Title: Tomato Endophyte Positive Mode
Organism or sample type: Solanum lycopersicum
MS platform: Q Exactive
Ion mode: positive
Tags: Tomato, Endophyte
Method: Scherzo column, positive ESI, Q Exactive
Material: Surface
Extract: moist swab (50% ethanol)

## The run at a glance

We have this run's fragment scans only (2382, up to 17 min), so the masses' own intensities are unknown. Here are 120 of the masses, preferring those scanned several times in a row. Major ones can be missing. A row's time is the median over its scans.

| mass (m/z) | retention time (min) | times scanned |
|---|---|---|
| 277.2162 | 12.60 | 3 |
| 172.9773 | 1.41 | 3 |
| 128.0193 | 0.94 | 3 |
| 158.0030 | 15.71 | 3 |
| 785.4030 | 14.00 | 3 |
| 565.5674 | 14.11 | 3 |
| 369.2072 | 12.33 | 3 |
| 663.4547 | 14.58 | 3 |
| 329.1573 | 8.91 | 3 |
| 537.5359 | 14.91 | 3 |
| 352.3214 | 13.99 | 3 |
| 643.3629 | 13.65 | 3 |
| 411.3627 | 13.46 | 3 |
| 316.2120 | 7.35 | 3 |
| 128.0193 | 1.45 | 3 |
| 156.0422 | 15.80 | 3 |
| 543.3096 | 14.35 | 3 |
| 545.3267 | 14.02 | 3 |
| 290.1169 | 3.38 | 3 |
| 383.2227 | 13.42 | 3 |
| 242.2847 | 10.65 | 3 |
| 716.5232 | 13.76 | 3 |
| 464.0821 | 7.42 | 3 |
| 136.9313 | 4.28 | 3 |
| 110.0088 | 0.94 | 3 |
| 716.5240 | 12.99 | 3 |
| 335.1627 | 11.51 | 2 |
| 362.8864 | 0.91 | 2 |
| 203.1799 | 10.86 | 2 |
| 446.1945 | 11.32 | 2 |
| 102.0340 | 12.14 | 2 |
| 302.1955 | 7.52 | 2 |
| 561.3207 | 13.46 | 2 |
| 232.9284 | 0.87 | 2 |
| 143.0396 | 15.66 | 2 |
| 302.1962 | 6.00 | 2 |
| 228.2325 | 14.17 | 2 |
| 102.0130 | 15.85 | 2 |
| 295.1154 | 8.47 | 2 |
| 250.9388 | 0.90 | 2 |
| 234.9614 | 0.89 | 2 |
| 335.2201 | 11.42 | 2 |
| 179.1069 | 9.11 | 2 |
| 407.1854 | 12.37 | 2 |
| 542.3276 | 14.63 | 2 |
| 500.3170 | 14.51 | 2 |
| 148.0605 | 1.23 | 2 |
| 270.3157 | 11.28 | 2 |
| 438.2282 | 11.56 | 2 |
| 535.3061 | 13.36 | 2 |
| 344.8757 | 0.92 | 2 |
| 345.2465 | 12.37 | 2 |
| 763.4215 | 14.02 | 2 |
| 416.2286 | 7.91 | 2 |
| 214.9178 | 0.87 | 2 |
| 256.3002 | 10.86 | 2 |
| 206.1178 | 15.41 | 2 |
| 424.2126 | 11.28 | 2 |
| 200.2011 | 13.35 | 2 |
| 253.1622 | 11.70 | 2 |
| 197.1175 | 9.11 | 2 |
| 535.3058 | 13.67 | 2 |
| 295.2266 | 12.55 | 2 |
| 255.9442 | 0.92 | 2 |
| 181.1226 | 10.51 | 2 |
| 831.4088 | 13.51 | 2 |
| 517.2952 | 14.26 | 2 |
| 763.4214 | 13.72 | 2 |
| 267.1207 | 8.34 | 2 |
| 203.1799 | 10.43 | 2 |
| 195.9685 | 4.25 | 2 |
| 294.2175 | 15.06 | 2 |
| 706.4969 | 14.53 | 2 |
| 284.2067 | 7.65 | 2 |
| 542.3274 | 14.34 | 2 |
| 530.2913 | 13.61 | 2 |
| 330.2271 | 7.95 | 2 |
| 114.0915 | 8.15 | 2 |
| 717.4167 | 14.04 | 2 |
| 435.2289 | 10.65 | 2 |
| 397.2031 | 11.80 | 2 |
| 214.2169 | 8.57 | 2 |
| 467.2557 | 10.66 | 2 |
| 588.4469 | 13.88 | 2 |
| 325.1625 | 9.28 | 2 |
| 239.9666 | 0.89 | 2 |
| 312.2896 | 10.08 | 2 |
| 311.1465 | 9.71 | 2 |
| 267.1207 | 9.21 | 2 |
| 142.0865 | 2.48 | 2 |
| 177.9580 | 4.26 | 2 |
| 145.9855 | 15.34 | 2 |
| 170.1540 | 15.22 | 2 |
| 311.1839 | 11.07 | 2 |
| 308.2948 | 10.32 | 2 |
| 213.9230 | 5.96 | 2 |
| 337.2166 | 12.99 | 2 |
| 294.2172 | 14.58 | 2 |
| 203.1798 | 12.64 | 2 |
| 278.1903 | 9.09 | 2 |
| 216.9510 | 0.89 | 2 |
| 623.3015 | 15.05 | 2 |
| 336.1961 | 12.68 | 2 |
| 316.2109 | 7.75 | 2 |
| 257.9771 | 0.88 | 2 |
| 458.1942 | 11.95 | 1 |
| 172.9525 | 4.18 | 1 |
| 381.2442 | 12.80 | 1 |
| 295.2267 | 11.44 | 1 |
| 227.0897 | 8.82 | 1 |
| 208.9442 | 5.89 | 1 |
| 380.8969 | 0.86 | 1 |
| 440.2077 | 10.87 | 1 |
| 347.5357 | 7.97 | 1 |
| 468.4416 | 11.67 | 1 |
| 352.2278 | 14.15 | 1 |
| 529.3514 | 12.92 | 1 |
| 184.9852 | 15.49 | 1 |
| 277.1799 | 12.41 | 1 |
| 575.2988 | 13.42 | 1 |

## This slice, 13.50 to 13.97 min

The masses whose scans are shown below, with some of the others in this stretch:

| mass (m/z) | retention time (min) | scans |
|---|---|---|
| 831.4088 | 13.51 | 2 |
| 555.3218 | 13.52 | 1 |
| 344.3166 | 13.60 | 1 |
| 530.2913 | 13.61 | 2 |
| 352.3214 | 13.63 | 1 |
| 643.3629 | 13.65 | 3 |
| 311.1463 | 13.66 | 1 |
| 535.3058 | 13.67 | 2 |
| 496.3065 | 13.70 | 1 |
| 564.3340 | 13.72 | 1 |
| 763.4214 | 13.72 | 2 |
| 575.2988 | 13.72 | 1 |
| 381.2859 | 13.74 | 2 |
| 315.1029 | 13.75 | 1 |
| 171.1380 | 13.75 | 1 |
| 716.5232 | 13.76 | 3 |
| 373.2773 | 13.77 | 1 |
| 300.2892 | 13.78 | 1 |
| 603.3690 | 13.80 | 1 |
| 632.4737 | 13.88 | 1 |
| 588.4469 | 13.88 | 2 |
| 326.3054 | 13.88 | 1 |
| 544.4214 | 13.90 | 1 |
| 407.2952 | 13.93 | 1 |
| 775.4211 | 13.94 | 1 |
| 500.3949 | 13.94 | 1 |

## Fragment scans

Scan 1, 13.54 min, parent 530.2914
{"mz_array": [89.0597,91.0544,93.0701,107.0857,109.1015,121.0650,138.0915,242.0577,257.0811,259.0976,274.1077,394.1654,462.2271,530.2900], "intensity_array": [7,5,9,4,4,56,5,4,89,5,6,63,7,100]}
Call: Candidate ion formulas, none certain: C33H40NO5+ 0.44. Low-mass fragments fit 93.0701 C7H9+, 91.0544 C7H7+, 89.0597 C4H9O2+.

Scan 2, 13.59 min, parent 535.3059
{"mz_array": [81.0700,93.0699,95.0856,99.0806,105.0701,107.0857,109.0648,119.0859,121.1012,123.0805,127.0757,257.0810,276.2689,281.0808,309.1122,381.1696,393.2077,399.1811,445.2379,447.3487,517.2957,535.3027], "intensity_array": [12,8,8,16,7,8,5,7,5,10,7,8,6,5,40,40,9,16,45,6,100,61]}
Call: Candidate ion formulas, none certain: C33H43O6+ 0.79; C28H48NaO6S+ 0.10; C34H39N4O2+ 0.08. Precursor loses H2O to 517.2957. Low-mass fragments fit 119.0859 C9H11+, 107.0857 C8H11+, 95.0856 C7H11+, 93.0699 C7H9+, 81.0700 C6H9+.

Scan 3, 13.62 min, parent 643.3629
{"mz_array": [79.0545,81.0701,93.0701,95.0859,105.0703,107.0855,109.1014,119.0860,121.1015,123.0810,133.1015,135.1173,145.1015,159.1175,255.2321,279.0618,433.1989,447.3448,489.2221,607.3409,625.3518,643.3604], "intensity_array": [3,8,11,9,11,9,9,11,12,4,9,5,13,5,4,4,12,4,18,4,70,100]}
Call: Candidate ion formulas, none certain: C41H49F2O4+ 0.66; C38H52NaO7+ 0.26. The first would be C41H48F2O4 as [M+H]+. Precursor loses H2O to 625.3518. Low-mass fragments fit 145.1015 C11H13+, 121.1015 C9H13+, 119.0860 C9H11+, 105.0703 C8H9+, 93.0701 C7H9+.

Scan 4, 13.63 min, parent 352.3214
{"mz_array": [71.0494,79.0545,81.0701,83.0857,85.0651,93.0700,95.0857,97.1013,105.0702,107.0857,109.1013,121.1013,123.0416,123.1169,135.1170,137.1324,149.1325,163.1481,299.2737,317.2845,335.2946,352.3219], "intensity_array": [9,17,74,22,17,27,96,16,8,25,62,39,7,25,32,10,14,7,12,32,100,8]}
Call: Tentatively the lipid FA 22:3 (C22H38O2, [M+NH4]+). Confidence 0.54.

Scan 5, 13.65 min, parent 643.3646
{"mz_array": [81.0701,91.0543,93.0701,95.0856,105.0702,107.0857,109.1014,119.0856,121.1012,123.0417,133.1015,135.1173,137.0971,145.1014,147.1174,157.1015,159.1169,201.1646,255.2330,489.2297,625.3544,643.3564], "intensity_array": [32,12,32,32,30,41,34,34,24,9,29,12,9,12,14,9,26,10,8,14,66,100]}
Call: Candidate ion formulas, none certain: C40H51O7+ 0.73. The first would be C40H50O7 as [M+H]+. Precursor loses H2O to 625.3544. Low-mass fragments fit 119.0856 C9H11+, 109.1014 C8H13+, 107.0857 C8H11+, 95.0856 C7H11+, 93.0701 C7H9+.

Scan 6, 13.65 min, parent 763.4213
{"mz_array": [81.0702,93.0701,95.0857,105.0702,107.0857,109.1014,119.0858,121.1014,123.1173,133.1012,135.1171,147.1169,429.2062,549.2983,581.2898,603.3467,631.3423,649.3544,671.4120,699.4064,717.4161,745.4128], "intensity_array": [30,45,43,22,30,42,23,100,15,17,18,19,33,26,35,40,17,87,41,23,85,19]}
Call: Precursor loses H2O to 745.4128, CH2O2 to 717.4161, CH2O2 + H2O to 699.4064. Low-mass fragments fit 121.1014 C9H13+, 109.1014 C8H13+, 95.0857 C7H11+, 93.0701 C7H9+, 81.0702 C6H9+.

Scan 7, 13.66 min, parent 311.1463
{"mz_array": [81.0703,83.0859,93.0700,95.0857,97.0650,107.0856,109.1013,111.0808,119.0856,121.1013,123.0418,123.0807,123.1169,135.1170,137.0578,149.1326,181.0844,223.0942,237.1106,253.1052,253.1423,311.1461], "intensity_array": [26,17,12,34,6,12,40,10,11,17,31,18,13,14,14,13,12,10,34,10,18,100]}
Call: Likely formula C14H24O6 ([M+Na]+, ion C14H24NaO6+). A better scan would help confirm this. Confidence 0.72.

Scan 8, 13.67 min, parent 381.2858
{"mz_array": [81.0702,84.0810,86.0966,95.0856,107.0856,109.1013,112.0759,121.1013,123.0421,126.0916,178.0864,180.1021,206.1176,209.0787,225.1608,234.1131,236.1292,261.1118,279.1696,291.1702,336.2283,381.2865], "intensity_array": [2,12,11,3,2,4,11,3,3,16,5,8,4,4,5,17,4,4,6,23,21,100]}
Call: Tentative composition C20H37N4O3+. A better scan would help confirm this. Confidence 0.66.
Candidates for C20H36N4O3 [M+H]+, with the chance of each:
- CCCCN1C(=O)C(CC(=O)NCCCN(C)C)CC(C(=O)N(C)C)=C1C 0.25
- none of these 0.75

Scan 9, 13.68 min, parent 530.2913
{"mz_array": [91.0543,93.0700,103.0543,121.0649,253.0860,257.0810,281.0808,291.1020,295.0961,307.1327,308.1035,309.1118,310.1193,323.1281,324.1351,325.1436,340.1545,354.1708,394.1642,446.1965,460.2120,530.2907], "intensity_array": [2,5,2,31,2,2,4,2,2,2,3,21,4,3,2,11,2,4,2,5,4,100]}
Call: Candidate ion formulas, none certain: C33H40NO5+ 0.47. Low-mass fragments fit 103.0543 C8H7+, 93.0700 C7H9+, 91.0543 C7H7+.

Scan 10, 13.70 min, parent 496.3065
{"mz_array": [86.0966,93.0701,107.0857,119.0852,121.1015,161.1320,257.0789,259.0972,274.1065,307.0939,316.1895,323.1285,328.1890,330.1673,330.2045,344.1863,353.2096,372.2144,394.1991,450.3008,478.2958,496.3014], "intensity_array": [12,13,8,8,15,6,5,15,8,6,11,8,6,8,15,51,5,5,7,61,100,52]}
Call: Precursor loses H2O to 478.2958, CH2O2 to 450.3008. Low-mass fragments fit 121.1015 C9H13+, 119.0852 C9H11+, 107.0857 C8H11+, 93.0701 C7H9+, 86.0966 C5H12N+.

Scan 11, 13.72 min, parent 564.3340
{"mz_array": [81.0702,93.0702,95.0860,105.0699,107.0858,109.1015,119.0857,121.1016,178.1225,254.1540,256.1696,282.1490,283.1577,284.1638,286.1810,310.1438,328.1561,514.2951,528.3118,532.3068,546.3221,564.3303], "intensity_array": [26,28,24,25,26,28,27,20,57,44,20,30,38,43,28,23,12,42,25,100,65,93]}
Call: Tentative composition C34H46NO6+. Confidence 0.53.

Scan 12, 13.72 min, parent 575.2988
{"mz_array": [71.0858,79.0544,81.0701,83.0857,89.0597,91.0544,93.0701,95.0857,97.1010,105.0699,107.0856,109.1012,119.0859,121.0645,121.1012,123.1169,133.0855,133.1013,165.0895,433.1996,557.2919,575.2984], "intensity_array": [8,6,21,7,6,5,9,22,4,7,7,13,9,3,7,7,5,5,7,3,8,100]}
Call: Candidate ion formulas, none certain: C35H43O7+ 0.58; C33H44NaO7+ 0.37. Low-mass fragments fit 119.0859 C9H11+, 109.1012 C8H13+, 95.0857 C7H11+, 93.0701 C7H9+, 81.0701 C6H9+.

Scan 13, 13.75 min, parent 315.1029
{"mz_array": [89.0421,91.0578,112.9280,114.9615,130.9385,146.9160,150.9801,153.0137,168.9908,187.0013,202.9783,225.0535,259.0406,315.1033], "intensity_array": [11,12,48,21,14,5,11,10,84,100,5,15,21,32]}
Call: The ion is C12H28OPS3+. Confidence 0.94.

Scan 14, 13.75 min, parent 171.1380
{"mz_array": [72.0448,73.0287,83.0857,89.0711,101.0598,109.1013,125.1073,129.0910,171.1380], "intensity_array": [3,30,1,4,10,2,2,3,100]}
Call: Tentatively the lipid FA 10:1 (C10H18O2, [M+H]+). Confidence 0.54.

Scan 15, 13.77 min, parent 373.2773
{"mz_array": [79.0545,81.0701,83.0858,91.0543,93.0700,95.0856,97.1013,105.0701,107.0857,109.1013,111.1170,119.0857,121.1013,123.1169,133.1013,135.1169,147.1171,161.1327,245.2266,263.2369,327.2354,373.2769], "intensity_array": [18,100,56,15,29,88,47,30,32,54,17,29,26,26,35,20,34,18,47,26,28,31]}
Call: Candidate ion formulas, none certain: C21H41O3S+ 0.42. Precursor loses C2H6O to 327.2354. Low-mass fragments fit 109.1013 C8H13+, 97.1013 C7H13+, 95.0856 C7H11+, 83.0858 C6H11+, 81.0701 C6H9+.

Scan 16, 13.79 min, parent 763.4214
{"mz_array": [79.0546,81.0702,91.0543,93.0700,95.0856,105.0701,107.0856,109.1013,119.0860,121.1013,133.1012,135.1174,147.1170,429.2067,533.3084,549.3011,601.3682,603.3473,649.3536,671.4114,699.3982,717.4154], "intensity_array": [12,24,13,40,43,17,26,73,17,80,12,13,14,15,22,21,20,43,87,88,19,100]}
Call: Precursor loses CH2O2 to 717.4154, C6H10O5 to 601.3682. Low-mass fragments fit 121.1013 C9H13+, 109.1013 C8H13+, 107.0856 C8H11+, 95.0856 C7H11+, 93.0700 C7H9+.

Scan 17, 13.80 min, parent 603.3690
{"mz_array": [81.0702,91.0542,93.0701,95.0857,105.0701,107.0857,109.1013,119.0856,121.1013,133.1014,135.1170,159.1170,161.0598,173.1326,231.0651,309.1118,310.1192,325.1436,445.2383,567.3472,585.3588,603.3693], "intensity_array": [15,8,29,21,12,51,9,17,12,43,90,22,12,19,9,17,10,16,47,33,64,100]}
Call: Tentative composition C38H51O6+. Confidence 0.70.

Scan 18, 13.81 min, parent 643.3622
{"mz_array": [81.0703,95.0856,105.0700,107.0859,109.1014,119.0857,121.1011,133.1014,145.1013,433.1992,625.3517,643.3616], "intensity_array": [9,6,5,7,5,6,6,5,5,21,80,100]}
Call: Candidate ion formulas, none certain: C39H46F3N4O+ 0.63; C35H51N2O9+ 0.18; C38H52NaO7+ 0.13. The first would be C39H45F3N4O as [M+H]+. Precursor loses H2O to 625.3517. Low-mass fragments fit 121.1011 C9H13+, 119.0857 C9H11+, 107.0859 C8H11+, 95.0856 C7H11+, 81.0703 C6H9+.

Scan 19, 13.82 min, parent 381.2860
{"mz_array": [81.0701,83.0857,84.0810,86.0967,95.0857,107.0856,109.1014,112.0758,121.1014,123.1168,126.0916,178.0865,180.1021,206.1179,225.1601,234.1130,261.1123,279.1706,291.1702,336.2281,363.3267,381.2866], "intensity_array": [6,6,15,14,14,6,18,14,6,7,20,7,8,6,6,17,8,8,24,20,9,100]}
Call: Tentative composition C20H37N4O3+. A better scan would help confirm this. Confidence 0.70.
Candidates for C20H36N4O3 [M+H]+, with the chance of each:
- CCCCN1C(=O)C(CC(=O)NCCCN(C)C)CC(C(=O)N(C)C)=C1C 0.25
- none of these 0.75

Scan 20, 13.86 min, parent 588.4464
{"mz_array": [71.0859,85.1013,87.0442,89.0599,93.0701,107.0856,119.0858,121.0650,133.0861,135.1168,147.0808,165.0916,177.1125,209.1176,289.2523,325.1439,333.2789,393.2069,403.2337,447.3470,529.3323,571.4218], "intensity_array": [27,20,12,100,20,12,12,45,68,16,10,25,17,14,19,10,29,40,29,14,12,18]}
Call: Tentative composition C32H62NO8+. Confidence 0.68.
Candidates for C32H58O8 [M+NH4]+, with the chance of each:
- CCCCCCCCCCCCc1ccc(OCCOCCOCCOCCOCCOCCOCCO)cc1 0.40
- none of these 0.60

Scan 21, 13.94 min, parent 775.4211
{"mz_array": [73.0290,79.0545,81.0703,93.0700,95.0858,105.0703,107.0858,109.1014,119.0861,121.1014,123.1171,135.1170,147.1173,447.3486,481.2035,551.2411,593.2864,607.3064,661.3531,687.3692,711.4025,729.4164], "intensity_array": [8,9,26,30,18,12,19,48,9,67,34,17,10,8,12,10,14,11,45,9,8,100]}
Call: Precursor loses CH2O2 to 729.4164. Low-mass fragments fit 123.1171 C9H15+, 121.1014 C9H13+, 109.1014 C8H13+, 93.0700 C7H9+, 81.0703 C6H9+.

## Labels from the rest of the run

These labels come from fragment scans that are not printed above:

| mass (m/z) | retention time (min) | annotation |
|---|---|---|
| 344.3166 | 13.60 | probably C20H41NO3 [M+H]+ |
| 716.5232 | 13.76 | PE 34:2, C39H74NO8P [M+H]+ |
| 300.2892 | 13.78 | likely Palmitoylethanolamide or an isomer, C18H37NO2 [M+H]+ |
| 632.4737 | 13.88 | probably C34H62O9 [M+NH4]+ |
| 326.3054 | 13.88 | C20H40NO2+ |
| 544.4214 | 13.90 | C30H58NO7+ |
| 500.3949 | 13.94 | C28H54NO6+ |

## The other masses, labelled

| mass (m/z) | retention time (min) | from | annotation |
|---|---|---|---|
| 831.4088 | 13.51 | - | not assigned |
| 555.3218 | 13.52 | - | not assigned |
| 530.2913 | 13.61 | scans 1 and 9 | not assigned |
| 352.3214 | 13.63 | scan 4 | tentatively FA 22:3, C22H38O2 [M+NH4]+ |
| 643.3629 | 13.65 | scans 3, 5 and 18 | not assigned |
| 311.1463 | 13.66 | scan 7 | probably C14H24O6 [M+Na]+ |
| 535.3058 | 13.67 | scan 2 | not assigned |
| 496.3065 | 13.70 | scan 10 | not assigned |
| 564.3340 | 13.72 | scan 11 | tentatively C34H46NO6+ |
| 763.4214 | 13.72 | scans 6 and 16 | not assigned |
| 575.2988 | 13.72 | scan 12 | not assigned |
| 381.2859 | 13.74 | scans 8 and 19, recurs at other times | tentatively C20H37N4O3+ (perhaps background, or a peak's tail) |
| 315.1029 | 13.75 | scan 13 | C12H28OPS3+ |
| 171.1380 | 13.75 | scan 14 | tentatively FA 10:1, C10H18O2 [M+H]+ |
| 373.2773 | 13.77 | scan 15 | not assigned |
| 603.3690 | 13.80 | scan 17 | tentatively C38H51O6+ |
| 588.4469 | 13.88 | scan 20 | tentatively C32H62NO8+ |
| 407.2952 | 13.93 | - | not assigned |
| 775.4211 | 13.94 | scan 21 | not assigned |